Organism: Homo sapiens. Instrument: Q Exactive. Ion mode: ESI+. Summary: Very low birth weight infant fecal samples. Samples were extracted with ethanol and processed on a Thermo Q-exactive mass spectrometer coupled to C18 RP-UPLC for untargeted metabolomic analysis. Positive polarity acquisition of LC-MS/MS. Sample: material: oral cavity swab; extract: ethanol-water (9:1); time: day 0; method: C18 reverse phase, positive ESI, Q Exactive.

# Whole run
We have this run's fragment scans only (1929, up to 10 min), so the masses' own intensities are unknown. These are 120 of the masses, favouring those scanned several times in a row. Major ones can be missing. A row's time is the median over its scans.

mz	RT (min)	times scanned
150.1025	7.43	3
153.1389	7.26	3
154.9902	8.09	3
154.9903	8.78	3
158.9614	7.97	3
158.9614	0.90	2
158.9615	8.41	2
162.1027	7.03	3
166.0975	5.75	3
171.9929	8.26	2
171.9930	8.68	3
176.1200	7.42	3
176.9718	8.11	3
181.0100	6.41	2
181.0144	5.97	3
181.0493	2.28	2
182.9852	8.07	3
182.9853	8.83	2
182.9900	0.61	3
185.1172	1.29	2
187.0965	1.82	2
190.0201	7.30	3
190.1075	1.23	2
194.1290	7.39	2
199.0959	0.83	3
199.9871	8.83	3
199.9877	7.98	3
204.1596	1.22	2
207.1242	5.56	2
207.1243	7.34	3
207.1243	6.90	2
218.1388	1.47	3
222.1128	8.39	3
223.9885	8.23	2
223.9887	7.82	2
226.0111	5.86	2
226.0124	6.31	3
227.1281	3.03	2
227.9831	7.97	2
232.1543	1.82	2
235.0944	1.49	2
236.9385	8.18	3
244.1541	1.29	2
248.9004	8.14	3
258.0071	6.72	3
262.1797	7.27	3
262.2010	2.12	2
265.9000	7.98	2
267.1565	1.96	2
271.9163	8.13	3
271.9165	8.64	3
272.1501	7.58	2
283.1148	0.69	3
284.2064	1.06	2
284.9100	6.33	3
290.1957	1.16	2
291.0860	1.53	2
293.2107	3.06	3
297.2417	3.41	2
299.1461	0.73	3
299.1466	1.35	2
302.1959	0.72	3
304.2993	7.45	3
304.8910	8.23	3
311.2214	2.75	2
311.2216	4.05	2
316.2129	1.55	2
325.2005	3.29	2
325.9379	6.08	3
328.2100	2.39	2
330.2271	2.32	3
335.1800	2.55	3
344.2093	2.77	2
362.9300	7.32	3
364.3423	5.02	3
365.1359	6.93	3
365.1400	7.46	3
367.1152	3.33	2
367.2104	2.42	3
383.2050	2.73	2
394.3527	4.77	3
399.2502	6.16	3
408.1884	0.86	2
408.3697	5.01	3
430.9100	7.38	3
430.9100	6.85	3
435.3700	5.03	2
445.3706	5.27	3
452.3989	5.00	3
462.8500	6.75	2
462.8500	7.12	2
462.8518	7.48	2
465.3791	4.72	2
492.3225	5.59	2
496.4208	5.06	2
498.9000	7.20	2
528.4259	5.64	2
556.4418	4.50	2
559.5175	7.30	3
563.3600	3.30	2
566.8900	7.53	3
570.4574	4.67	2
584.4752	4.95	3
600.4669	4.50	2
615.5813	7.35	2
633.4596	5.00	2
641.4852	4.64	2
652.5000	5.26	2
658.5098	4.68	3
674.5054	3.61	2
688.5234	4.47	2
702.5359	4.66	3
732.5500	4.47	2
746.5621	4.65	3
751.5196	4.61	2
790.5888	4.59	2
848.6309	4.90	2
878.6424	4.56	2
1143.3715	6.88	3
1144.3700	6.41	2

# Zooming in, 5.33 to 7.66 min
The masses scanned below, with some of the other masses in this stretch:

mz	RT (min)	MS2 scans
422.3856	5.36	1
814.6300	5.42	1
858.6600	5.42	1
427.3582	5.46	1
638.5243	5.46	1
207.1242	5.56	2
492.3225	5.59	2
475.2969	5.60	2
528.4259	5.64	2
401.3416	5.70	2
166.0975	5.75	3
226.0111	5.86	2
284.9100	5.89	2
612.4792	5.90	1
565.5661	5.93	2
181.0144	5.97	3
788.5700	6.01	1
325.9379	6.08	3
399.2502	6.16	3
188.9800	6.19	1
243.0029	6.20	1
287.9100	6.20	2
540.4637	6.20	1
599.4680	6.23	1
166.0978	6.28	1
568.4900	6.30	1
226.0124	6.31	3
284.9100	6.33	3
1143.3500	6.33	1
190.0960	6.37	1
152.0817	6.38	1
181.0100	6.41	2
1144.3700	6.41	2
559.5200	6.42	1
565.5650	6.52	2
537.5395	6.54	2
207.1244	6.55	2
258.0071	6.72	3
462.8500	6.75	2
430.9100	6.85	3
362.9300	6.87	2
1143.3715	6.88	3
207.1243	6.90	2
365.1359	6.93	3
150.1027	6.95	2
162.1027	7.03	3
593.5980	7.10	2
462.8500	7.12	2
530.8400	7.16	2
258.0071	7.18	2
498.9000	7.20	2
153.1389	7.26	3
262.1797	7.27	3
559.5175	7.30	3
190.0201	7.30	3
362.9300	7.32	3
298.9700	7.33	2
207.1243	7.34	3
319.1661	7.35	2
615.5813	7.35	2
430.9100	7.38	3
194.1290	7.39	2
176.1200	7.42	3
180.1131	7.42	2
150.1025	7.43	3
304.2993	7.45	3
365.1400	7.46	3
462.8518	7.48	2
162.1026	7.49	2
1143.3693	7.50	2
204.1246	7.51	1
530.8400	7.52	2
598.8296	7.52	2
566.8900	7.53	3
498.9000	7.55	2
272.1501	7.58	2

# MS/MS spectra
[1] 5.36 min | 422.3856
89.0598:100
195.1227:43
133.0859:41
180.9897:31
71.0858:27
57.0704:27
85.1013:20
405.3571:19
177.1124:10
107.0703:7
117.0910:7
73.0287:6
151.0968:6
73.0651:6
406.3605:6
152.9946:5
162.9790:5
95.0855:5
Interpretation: Fragments: 195.1227 C8H19O5+, 71.0858 C5H11+. Ion C23H52NO5+, likely [M+NH4]+ of C23H48O5; structure open. Confidence 0.96.
Candidates for C23H48O5 [M+NH4]+, with the chance of each:
- 2-[2-[2-(2-pentadecoxyethoxy)ethoxy]ethoxy]ethanol, CCCCCCCCCCCCCCCOCCOCCOCCOCCO: 0.52
- other: 0.48

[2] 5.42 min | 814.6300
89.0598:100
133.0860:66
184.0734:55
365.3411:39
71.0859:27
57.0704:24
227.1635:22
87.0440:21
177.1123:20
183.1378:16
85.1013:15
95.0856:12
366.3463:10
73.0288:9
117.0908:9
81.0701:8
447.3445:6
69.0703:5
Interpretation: Peaks explained: 365.3411 C24H45O2+, 184.0734 C5H15NO4P+, 71.0859 C5H11+, 57.0704 C4H9+. Level 3: PC 38:2 | C46H88NO8P | [M+H]+.

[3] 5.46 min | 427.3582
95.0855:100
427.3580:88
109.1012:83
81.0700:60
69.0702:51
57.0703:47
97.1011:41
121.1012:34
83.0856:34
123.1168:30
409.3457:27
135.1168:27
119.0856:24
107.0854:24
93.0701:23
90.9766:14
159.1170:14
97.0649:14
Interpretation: Ion formula C29H47O2+; adduct and structure open. Confidence 0.98. Likely class: Steroids and steroid derivatives.

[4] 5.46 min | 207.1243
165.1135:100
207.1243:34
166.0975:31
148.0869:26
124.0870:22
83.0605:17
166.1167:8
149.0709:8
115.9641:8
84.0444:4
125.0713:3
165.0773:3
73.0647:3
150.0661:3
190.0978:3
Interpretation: Assigned ions: 166.0975 C8H12N3O+, 165.1135 C8H13N4+. Ion formula C10H15N4O+; adduct and structure open. Confidence 1.00.

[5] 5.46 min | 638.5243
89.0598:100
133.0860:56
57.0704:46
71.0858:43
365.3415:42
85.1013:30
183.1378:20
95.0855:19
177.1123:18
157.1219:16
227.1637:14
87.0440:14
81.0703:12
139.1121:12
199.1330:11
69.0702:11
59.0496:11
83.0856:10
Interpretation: Fragment formulas: 183.1378 C11H19O2+, 85.1013 C6H13+, 71.0858 C5H11+, 57.0704 C4H9+. Ion C34H72NO9+, likely [M+NH4]+ of C34H68O9; structure open. Confidence 0.93.
Candidates for C34H68O9 [M+NH4]+, with the chance of each:
- CCCCCCCCC=CCCCCCCCCOCCOCCOCCOCCOCCOCCOCCOCCO: 0.11
- CCCCCCCCC=CCCCCCCCCC(O)COCCOCCOCCOCCOCCOCCOCCO: 0.06
- other: 0.83

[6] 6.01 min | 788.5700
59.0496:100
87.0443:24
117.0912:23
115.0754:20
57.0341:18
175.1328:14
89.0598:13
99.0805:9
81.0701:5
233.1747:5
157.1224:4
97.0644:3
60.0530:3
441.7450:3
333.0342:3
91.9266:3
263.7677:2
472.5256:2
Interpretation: Tentative composition C39H82NO14+. Confidence 0.66.

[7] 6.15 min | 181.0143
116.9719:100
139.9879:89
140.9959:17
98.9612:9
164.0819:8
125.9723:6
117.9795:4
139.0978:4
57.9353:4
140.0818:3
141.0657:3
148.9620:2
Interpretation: Reads as inorganic or metal-containing ion. Confidence 0.80.

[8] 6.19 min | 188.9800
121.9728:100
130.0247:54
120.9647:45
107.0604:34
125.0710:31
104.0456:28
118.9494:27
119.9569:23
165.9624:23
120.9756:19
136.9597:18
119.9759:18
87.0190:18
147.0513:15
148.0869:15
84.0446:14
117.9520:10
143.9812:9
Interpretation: Reads as inorganic or metal-containing ion. Confidence 0.80.

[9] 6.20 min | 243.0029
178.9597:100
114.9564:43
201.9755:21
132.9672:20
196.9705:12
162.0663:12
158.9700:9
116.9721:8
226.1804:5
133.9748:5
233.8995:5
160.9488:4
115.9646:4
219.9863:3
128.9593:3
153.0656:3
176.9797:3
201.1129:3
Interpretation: Reads as inorganic or metal-containing ion. Confidence 0.80.

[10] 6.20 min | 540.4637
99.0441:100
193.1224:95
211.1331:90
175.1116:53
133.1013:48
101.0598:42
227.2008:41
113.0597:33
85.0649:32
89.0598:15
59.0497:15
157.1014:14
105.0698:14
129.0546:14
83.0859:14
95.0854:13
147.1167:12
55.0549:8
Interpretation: Tentative composition C32H62NO5+. Confidence 0.58.

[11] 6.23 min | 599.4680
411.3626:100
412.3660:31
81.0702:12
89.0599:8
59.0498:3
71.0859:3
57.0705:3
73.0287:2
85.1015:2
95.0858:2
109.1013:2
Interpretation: Assigned ions: 411.3626 C29H47O+, 81.0702 C6H9+. Ion C38H63O5+, likely [M+H]+ of C38H62O5; structure open. Confidence 0.78.
Candidates for C38H62O5 [M+H]+, with the chance of each:
- CCC(CCC(C)C1CCC2C3C(=O)C=C4CC(OC(=O)CCCCCCCC(=O)O)CCC4(C)C3CCC12C)C(C)C (in silico): 0.13
- CCCCCCCCCCCCC=CC12C(=O)OC3(C)OC4(C)OC(=O)C(=CC1CCCCCCCCCCCC)C4C32: 0.06
- other: 0.81

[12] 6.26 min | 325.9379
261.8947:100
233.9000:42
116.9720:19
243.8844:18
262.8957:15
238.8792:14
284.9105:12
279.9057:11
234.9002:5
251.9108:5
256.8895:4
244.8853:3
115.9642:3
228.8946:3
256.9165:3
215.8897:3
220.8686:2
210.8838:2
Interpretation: Reads as inorganic or metal-containing ion. Confidence 0.80.

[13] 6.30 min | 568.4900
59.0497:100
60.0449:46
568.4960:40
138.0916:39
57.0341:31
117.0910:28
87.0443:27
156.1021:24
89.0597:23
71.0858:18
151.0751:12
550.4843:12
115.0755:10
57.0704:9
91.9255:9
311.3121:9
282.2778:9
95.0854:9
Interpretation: Tentative composition C34H66NO5+. The call may need more than this one scan. Confidence 0.63.
Candidates for C34H65NO5 [M+H]+, with the chance of each:
- CC(C)CCCCCCCCCCCC(=O)OC(CCCCCCCCCCCC(C)C)CC(=O)NCC(=O)O: 0.26
- other: 0.74

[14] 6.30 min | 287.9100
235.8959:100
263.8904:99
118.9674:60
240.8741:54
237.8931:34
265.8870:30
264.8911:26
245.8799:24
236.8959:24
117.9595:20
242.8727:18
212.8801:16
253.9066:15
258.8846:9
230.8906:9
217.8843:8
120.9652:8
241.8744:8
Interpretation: Reads as inorganic or metal-containing ion. Confidence 0.80.

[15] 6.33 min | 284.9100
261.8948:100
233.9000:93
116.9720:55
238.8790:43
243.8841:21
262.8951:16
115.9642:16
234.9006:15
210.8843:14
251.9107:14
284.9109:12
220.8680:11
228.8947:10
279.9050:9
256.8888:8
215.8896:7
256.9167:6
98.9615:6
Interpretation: Reads as inorganic or metal-containing ion. Confidence 0.80.

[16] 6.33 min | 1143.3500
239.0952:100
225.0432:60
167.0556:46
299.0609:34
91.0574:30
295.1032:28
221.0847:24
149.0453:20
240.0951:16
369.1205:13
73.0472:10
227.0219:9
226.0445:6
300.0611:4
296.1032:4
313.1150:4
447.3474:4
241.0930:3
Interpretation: Reads as siloxane background ion. Confidence 0.95.

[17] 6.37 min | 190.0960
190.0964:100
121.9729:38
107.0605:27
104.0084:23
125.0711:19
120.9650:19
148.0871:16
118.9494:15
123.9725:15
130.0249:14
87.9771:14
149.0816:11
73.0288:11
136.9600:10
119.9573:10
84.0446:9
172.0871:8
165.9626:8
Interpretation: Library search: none. No confident formula. Fragments with one fitting formula: 125.0711 C6H9N2O+, 107.0605 C6H7N2+, 84.0446 C4H6NO+. Possible markers: 84.0446 (glutamate or glutamine fragment).

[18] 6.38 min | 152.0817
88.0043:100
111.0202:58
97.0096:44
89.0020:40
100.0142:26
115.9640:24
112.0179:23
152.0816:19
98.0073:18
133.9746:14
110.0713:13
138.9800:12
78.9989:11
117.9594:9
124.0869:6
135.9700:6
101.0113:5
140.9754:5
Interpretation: Tentative composition C7H10N3O+. A better scan would help confirm this. Much of the strong signal is not assigned to this ion.

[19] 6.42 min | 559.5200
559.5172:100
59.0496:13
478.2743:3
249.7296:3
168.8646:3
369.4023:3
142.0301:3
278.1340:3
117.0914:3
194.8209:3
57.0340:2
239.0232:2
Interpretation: Tentative composition C36H67N2O2+. A better scan would help confirm this.

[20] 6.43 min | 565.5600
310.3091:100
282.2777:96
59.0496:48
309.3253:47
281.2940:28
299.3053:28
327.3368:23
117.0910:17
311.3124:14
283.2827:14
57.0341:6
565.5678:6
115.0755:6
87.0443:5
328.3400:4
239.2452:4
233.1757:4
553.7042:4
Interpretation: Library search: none. No confident formula. Fragments with one fitting formula: 115.0755 C6H11O2+, 87.0443 C4H7O2+, 59.0496 C3H7O+, 57.0341 C3H5O+.

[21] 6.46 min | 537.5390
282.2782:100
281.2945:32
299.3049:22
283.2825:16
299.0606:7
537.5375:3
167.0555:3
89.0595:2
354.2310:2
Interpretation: Tentatively N-[2-(hexadecanoylamino)ethyl]hexadecanamide, CCCCCCCCCCCCCCCC(=O)NCCNC(=O)CCCCCCCCCCCCCCC or a related isomer (C34H68N2O2, [M+H]+). Confidence 0.67. Likely class: Fatty Acyls.

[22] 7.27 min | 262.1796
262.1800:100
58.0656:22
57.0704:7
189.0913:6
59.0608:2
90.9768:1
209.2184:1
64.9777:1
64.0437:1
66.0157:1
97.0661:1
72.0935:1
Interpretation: Ion formula C16H24NO2+; adduct and structure open. Confidence 1.00.

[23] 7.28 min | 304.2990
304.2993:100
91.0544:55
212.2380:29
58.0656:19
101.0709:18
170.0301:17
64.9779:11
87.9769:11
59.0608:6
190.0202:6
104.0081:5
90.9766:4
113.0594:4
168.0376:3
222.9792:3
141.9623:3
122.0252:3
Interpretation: [M]+ of C21H38N: Benzododecinium, CCCCCCCCCCCC[N+](C)(C)Cc1ccccc1, or an isomer much like it. Confidence 0.95. Likely class: Benzene and substituted derivatives.

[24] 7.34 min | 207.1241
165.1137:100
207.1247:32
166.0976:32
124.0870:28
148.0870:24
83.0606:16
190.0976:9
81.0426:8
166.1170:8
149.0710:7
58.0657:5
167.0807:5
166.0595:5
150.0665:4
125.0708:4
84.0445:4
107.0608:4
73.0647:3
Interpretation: Ion formula C10H15N4O+; adduct and structure open. Confidence 1.00.

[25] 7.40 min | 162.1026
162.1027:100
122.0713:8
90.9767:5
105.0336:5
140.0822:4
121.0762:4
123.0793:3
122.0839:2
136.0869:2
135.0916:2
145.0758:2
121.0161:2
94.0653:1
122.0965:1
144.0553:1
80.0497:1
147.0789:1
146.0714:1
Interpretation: Ion formula C9H12N3+; adduct and structure open. Confidence 0.96.

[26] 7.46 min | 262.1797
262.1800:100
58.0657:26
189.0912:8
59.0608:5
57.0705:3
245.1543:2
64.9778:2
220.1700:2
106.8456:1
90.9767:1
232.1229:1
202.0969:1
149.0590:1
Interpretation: Ion formula C16H24NO2+; adduct and structure open. Confidence 1.00.

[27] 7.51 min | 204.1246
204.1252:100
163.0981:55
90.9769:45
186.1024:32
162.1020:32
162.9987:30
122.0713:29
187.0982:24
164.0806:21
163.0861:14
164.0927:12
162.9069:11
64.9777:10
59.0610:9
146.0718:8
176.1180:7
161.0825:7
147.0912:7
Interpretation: Ion formula C10H14N5+; adduct and structure open. Confidence 0.94.

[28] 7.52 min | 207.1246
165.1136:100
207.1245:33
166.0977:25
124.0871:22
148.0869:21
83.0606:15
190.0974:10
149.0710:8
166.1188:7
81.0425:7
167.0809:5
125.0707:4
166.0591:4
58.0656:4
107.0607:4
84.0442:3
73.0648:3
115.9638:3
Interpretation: Fragments: 166.0977 C8H12N3O+, 165.1136 C8H13N4+, 148.0869 C8H10N3+, 124.0871 C6H10N3+. Ion C10H15N4O+, likely [M+H]+ of C10H14N4O; structure open. Confidence 0.78.

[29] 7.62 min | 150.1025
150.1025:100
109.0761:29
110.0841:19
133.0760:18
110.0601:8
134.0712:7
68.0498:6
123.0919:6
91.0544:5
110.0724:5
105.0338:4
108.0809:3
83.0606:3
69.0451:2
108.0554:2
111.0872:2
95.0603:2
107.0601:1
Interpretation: Fragment formulas: 134.0712 C7H8N3+, 133.0760 C8H9N2+, 109.0761 C6H9N2+, 68.0498 C4H6N+. Ion formula C8H12N3+; adduct and structure open. Confidence 1.00.

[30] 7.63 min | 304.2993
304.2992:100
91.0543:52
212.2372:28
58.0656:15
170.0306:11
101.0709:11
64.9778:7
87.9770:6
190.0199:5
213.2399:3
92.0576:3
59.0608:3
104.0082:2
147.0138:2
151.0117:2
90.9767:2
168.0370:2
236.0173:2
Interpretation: [M]+ of C21H38N: Benzododecinium, CCCCCCCCCCCC[N+](C)(C)Cc1ccccc1, or an isomer much like it. Confidence 0.95.

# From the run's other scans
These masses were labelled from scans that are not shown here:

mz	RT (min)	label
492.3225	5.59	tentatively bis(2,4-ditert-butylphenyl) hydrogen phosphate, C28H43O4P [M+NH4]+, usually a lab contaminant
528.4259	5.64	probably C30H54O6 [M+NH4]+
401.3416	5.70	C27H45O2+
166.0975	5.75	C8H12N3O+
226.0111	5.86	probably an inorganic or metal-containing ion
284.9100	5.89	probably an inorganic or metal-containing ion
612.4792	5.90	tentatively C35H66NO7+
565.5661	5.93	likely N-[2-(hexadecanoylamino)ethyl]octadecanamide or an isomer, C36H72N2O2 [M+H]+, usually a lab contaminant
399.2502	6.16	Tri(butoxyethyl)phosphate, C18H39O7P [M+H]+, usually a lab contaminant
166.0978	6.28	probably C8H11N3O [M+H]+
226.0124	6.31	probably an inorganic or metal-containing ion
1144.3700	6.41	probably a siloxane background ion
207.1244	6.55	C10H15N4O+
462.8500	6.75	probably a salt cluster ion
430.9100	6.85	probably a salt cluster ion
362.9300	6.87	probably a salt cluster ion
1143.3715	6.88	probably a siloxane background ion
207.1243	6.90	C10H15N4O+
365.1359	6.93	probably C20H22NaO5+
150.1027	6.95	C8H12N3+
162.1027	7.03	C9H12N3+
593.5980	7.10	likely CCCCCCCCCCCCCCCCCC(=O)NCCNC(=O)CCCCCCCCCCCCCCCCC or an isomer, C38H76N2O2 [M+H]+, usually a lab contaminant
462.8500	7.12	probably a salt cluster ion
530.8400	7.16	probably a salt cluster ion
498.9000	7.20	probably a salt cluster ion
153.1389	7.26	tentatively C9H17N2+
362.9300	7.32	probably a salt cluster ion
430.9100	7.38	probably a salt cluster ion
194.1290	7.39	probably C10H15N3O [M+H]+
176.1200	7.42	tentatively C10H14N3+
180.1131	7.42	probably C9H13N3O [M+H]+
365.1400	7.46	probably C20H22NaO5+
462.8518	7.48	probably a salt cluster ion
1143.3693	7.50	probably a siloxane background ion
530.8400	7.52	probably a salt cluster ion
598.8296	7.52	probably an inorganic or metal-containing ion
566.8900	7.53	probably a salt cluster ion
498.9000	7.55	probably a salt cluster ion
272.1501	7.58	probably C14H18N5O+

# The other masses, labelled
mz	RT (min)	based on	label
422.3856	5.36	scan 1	probably C23H48O5 [M+NH4]+
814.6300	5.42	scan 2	PC 38:2, C46H88NO8P [M+H]+
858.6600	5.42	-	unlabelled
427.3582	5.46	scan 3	C29H47O2+
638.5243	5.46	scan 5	probably C34H68O9 [M+NH4]+
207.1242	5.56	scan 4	C10H15N4O+
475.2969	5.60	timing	probably [M+H]+ of the molecule that gives 492.3225 (C28H43O4P), usually a lab contaminant
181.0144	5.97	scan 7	probably an inorganic or metal-containing ion
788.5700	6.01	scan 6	tentatively C39H82NO14+
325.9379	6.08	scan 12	probably an inorganic or metal-containing ion
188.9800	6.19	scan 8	probably an inorganic or metal-containing ion
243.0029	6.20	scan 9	probably an inorganic or metal-containing ion
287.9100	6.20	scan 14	probably an inorganic or metal-containing ion
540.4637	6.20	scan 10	tentatively C32H62NO5+
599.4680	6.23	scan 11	probably C38H62O5 [M+H]+
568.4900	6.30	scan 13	tentatively C34H66NO5+
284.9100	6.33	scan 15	probably an inorganic or metal-containing ion
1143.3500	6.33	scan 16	probably a siloxane background ion
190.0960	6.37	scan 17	unlabelled
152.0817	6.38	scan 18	tentatively C7H10N3O+ (the spectrum may be mixed)
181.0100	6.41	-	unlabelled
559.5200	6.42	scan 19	tentatively C36H67N2O2+
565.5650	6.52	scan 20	unlabelled
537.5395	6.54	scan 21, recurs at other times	tentatively N-[2-(hexadecanoylamino)ethyl]hexadecanamide or an isomer, C34H68N2O2 [M+H]+, usually a lab contaminant (perhaps background, or a peak's tail)
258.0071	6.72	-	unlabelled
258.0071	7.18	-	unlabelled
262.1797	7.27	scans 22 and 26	C16H24NO2+
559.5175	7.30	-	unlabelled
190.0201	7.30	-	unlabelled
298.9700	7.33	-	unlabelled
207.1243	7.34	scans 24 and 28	probably C10H14N4O [M+H]+
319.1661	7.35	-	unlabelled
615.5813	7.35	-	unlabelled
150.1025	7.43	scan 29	C8H12N3+
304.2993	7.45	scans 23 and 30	Benzododecinium or an isomer, C21H38N [M]+, usually a lab contaminant
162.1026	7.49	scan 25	C9H12N3+
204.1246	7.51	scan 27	C10H14N5+

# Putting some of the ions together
- At 5.59 min, 2 masses probably come from one molecule, tentatively bis(2,4-ditert-butylphenyl) hydrogen phosphate (C28H43O4P), usually a lab contaminant: 492.3225 [M+NH4]+ and 475.2969 [M+H]+.